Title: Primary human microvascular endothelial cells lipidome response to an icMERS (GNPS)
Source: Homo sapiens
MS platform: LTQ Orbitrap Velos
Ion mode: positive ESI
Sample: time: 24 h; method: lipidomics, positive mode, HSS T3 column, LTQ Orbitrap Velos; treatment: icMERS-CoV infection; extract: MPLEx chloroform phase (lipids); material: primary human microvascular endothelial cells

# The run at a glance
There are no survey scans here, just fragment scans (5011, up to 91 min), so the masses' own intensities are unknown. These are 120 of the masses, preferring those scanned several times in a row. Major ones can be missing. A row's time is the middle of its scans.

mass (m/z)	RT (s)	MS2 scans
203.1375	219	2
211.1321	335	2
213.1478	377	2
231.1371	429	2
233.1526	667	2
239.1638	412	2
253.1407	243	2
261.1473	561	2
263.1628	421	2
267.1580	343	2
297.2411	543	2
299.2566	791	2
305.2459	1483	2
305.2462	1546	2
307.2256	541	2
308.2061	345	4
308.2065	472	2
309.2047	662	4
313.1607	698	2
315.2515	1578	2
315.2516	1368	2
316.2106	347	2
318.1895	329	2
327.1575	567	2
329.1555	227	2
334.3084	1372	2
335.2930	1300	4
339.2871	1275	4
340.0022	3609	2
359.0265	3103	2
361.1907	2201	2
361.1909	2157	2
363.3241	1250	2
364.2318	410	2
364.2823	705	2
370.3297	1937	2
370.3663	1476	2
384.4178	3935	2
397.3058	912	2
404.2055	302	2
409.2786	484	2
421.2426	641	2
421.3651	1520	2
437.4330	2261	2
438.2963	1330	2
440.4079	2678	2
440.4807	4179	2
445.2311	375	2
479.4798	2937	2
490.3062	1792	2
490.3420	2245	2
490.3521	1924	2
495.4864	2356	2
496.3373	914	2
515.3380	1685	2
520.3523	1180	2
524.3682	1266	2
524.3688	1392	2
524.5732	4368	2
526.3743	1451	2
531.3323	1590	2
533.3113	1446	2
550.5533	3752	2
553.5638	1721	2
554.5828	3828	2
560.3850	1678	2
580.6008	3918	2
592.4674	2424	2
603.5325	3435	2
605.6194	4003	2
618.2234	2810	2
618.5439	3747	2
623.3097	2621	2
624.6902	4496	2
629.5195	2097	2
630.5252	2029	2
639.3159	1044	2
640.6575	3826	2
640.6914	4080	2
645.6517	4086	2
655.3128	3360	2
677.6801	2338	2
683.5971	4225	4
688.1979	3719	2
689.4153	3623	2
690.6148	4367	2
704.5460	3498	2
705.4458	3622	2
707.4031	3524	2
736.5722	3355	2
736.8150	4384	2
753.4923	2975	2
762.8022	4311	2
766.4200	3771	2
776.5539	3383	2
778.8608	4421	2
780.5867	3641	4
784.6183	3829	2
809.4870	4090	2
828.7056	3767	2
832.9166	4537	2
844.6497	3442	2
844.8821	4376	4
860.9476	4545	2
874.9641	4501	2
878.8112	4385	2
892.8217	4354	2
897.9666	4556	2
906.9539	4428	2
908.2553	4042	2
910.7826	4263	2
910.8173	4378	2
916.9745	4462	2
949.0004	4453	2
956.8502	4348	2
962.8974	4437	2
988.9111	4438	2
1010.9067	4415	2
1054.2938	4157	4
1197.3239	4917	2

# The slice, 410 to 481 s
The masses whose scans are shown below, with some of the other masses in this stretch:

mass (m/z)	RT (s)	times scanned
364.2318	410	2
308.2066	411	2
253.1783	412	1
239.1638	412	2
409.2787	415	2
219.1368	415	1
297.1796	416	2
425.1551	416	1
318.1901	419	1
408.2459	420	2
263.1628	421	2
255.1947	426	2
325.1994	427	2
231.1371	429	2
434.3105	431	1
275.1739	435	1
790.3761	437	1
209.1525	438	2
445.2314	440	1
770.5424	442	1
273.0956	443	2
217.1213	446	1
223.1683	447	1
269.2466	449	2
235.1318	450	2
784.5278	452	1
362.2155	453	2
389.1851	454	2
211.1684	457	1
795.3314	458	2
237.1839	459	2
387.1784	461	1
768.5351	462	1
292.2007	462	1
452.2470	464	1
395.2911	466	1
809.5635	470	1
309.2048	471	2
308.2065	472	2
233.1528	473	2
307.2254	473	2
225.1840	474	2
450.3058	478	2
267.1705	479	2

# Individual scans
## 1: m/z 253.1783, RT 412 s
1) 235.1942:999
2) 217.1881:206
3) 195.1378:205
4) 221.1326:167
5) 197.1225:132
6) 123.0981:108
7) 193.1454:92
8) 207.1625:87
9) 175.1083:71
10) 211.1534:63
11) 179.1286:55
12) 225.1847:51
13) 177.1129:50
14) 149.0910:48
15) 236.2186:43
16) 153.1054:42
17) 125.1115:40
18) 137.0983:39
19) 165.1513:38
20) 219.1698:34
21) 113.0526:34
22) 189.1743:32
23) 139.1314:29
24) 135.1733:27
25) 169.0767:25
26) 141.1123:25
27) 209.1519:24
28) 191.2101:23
Ion formula probably C15H25O3+. This scan alone may not settle the call. Much of the strong signal is not assigned to this ion.

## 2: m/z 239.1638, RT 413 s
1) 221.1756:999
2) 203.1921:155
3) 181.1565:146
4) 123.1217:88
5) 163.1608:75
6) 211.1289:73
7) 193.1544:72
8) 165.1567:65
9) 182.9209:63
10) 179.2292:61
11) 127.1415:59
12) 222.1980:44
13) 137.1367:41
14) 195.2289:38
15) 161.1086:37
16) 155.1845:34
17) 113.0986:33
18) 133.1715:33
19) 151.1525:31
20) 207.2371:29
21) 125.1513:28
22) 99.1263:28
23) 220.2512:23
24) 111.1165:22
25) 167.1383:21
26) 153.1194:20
Ion formula probably C14H23O3+. This scan alone may not settle the call. Much of the strong signal is not assigned to this ion.

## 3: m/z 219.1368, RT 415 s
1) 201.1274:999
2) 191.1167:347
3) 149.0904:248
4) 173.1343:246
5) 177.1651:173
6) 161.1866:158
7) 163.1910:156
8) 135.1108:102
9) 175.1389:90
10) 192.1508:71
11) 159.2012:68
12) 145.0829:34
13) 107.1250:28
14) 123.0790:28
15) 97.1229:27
Ion formula probably C14H19O2+.

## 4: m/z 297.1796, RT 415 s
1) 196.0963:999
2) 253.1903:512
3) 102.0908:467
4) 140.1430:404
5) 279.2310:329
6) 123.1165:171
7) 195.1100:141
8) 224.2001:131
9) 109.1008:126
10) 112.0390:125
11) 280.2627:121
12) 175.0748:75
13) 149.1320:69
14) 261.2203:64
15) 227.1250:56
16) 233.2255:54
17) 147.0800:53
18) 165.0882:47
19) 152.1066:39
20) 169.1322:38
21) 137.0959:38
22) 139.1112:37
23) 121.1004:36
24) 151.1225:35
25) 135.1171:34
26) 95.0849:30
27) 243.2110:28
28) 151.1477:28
Ion C15H25N2O4+, likely [M+H]+ of C15H24N2O4; structure open. This scan alone may not settle the call. Estimated probability 0.71.
Peak assignments: m/z 102.0908 C5H12NO+; m/z 109.1008 C8H13+; m/z 112.0390 C5H6NO2+; m/z 123.1165 C9H15+; m/z 140.1430 C9H18N+; m/z 147.0800 C10H11O+; m/z 149.1320 C11H17+; m/z 196.0963 C10H14NO3+; m/z 253.1903 C14H25N2O2+

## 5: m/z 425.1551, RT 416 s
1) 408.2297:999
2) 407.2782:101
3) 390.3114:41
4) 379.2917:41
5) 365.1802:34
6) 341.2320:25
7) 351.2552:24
Ion formula probably C22H26NaO7+. This ion alone may not settle the call. Much of the strong signal is not assigned to this ion.

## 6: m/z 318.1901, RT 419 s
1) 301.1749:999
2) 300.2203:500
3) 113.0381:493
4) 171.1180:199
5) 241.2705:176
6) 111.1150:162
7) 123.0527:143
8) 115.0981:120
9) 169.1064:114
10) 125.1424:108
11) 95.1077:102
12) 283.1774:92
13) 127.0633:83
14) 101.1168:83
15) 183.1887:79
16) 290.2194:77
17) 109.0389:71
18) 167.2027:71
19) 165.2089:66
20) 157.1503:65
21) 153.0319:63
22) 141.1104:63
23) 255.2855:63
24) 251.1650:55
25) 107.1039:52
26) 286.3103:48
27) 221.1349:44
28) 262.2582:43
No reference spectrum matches. No formula scored well. Low-mass fragments fit 113.0381 C9H5+, 109.0389 C5H5N2O+.

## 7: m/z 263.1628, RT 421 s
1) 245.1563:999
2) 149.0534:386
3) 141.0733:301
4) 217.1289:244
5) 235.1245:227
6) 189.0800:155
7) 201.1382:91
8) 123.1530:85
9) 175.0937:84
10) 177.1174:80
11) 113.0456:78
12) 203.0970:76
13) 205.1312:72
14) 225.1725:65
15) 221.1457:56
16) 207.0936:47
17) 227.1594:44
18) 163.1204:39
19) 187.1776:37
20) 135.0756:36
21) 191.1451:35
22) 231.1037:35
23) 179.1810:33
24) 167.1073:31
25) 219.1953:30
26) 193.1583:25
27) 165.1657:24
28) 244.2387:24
The ion is C16H23O3+. This scan alone may not settle the call. Much of the strong signal is not assigned to this ion.

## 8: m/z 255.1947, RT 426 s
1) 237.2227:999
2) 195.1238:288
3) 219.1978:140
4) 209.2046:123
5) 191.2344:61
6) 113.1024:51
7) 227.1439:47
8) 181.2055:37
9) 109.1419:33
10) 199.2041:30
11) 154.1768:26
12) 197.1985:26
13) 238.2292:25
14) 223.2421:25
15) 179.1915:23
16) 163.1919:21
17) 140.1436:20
The ion is C15H27O3+. This scan alone may not settle the call. Much of the strong signal is not assigned to this ion.

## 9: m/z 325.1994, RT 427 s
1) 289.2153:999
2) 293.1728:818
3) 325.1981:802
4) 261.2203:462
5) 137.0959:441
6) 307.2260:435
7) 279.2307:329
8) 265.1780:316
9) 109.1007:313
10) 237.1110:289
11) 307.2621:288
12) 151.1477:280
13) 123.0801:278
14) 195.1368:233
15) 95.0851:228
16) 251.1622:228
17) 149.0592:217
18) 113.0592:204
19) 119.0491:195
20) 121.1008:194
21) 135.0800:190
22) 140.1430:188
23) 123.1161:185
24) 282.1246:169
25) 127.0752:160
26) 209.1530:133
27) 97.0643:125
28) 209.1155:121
Ion formula probably C18H29O5+. The call may need more than this one scan. Estimated probability 0.59.
Peak assignments: m/z 95.0851 C7H11+; m/z 97.0643 C6H9O+; m/z 109.1007 C8H13+; m/z 113.0592 C6H9O2+; m/z 119.0491 C8H7O+; m/z 121.1008 C9H13+; m/z 123.0801 C8H11O+; m/z 123.1161 C9H15+; m/z 127.0752 C7H11O2+; m/z 135.0800 C9H11O+; m/z 137.0959 C9H13O+; m/z 149.0592 C9H9O2+; m/z 151.1477 C11H19+; m/z 195.1368 C12H19O2+; m/z 209.1530 C13H21O2+; m/z 237.1110 C13H17O4+; m/z 265.1780 C16H25O3+; m/z 293.1728 C17H25O4+; m/z 325.1981 C18H29O5+ precursor

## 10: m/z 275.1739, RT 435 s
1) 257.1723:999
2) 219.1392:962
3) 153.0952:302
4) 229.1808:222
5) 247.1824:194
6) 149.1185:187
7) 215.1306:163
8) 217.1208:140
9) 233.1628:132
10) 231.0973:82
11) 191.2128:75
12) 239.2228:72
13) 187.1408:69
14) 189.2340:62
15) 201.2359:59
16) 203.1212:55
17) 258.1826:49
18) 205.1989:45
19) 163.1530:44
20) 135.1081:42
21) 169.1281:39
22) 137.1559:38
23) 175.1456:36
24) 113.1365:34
Ion formula probably C16H23N2O2+. This scan alone may not settle the call.

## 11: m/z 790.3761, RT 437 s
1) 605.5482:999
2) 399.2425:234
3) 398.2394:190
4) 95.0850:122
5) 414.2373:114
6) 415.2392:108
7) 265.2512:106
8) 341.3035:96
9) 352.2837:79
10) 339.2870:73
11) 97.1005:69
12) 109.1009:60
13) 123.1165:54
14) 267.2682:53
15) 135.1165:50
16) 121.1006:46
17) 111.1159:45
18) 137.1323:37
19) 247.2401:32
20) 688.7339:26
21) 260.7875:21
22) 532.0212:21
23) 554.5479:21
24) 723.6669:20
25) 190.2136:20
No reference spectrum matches. No formula scored well. Low-mass fragments fit 123.1165 C9H15+, 109.1009 C8H13+, 97.1005 C7H13+, 95.0850 C7H11+.

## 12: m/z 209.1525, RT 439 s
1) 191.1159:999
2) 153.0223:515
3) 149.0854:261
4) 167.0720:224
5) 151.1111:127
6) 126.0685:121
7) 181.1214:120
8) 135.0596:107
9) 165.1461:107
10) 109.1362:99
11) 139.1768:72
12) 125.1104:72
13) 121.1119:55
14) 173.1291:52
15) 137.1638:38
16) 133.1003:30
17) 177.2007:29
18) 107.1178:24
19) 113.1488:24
Ion formula probably C13H21O2+. This scan alone may not settle the call. Much of the strong signal is not assigned to this ion.

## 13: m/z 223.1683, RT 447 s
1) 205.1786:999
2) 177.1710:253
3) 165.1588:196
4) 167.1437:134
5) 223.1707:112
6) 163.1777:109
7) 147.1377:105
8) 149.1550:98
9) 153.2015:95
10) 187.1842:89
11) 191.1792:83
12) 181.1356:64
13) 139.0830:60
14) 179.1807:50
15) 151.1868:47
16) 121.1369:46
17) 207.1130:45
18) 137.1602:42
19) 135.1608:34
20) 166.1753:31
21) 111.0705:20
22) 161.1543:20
Ion formula probably C14H23O2+. This scan alone may not settle the call. Much of the strong signal is not assigned to this ion.

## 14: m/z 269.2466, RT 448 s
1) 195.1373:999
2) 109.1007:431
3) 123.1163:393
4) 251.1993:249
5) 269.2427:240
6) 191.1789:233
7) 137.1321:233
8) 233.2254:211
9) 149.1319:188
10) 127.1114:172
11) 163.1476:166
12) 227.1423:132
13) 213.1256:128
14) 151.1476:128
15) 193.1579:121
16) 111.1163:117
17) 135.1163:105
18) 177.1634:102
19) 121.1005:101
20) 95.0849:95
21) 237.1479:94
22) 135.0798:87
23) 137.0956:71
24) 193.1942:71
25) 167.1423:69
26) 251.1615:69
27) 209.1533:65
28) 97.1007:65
Ion formula probably C17H33O2+. The call may need more than this one scan. Estimated probability 0.58.
Peak assignments: m/z 95.0849 C7H11+; m/z 97.1007 C7H13+; m/z 109.1007 C8H13+; m/z 111.1163 C8H15+; m/z 121.1005 C9H13+; m/z 123.1163 C9H15+; m/z 127.1114 C8H15O+; m/z 135.1163 C10H15+; m/z 137.0956 C9H13O+; m/z 137.1321 C10H17+; m/z 151.1476 C11H19+; m/z 167.1423 C11H19O+; m/z 191.1789 C14H23+; m/z 193.1942 C14H25+; m/z 233.2254 C17H29+

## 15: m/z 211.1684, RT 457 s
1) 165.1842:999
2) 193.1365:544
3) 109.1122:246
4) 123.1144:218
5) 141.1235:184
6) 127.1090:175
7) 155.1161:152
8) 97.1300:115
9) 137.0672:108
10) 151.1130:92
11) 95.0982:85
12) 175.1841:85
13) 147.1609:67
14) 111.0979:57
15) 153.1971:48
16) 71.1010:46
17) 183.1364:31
Ion formula probably C13H23O2+. This scan alone may not settle the call. Much of the strong signal is not assigned to this ion.

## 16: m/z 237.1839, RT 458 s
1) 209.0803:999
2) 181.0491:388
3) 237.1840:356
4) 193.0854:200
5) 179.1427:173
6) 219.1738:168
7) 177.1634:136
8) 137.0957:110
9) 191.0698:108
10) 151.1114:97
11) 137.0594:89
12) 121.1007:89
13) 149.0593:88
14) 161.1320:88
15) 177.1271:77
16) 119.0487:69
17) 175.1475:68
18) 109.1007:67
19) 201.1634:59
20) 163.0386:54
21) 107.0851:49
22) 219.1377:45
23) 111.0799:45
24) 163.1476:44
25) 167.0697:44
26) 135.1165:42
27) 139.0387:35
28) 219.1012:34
Ion C15H25O2+, likely [M+H]+ of C15H24O2; structure open. Much of the strong signal is not assigned to this ion.

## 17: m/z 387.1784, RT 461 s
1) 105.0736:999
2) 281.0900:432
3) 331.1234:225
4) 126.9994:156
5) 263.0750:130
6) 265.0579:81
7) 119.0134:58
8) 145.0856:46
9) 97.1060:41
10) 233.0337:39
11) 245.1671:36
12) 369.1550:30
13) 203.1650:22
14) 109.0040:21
Ion formula probably C22H27O6+. This scan alone may not settle the call. Much of the strong signal is not assigned to this ion.

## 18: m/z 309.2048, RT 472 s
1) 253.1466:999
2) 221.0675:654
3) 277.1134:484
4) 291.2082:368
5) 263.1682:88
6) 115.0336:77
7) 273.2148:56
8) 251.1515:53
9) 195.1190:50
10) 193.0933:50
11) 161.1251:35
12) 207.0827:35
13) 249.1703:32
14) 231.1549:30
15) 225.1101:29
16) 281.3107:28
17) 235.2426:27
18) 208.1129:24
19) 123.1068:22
The ion is C18H29O4+. This scan alone may not settle the call. Much of the strong signal is not assigned to this ion.

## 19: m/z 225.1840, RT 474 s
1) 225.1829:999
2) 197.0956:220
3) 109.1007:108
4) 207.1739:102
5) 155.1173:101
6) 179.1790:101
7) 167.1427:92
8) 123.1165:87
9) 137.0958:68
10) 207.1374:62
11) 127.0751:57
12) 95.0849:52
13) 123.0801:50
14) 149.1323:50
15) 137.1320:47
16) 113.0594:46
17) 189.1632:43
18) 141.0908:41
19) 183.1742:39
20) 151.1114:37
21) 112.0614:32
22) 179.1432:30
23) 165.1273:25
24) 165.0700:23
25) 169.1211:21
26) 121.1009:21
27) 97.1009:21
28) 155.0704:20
Ion C14H25O2+, likely [M+H]+ of C14H24O2; structure open. Estimated probability 0.92.
Peak assignments: m/z 95.0849 C7H11+; m/z 97.1009 C7H13+; m/z 109.1007 C8H13+; m/z 113.0594 C6H9O2+; m/z 121.1009 C9H13+; m/z 123.0801 C8H11O+; m/z 123.1165 C9H15+; m/z 127.0751 C7H11O2+; m/z 137.0958 C9H13O+; m/z 137.1320 C10H17+; m/z 141.0908 C8H13O2+; m/z 149.1323 C11H17+; m/z 151.1114 C10H15O+; m/z 165.1273 C11H17O+; m/z 167.1427 C11H19O+; m/z 169.1211 C10H17O2+; m/z 179.1432 C12H19O+; m/z 179.1790 C13H23+; m/z 183.1742 C12H23O+; m/z 189.1632 C14H21+; m/z 207.1739 C14H23O+; m/z 225.1829 C14H25O2+ precursor

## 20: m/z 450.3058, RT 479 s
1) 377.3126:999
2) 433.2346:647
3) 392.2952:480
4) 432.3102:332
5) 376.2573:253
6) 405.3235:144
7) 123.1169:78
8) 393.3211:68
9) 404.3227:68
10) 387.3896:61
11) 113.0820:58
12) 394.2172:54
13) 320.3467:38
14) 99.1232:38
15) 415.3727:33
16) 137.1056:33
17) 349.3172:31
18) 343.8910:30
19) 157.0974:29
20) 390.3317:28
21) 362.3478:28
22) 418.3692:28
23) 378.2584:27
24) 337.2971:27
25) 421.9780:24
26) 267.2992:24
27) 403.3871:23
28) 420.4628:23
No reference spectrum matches. No formula scored well. Low-mass fragments fit 123.1169 C9H15+, 113.0820 C4H9N4+.

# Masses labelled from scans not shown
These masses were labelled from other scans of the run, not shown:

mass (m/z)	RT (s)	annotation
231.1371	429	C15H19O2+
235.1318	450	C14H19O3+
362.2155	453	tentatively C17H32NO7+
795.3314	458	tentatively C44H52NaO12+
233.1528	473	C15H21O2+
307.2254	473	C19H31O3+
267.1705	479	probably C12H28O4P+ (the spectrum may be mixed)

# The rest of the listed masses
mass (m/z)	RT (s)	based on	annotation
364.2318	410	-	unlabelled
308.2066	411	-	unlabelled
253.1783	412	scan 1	tentatively C15H25O3+ (the spectrum may be mixed)
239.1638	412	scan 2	tentatively C14H23O3+ (the spectrum may be mixed)
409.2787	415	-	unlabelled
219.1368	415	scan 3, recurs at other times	tentatively C14H19O2+ (perhaps background, or a peak's tail)
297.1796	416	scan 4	probably C15H24N2O4 [M+H]+
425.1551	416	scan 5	tentatively C22H26NaO7+ (the spectrum may be mixed)
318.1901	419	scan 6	unlabelled
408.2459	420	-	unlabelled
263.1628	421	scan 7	probably C16H23O3+ (the spectrum may be mixed)
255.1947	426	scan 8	probably C15H27O3+ (the spectrum may be mixed)
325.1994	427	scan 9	tentatively C18H29O5+
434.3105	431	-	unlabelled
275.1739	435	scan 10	tentatively C16H23N2O2+
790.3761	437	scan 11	unlabelled
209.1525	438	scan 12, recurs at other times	tentatively C13H21O2+ (the spectrum may be mixed) (perhaps background, or a peak's tail)
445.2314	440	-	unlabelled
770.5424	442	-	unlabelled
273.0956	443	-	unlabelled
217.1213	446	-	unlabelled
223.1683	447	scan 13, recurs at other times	tentatively C14H23O2+ (the spectrum may be mixed) (perhaps background, or a peak's tail)
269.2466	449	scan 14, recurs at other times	tentatively C17H33O2+ (perhaps background, or a peak's tail)
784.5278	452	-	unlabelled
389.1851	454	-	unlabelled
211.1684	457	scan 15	tentatively C13H23O2+ (the spectrum may be mixed)
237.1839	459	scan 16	probably C15H24O2 [M+H]+ (the spectrum may be mixed)
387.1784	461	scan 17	tentatively C22H27O6+ (the spectrum may be mixed)
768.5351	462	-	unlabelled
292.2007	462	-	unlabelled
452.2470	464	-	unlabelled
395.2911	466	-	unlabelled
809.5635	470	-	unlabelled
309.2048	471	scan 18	probably C18H29O4+ (the spectrum may be mixed)
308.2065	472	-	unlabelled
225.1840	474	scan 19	probably C14H24O2 [M+H]+
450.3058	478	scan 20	unlabelled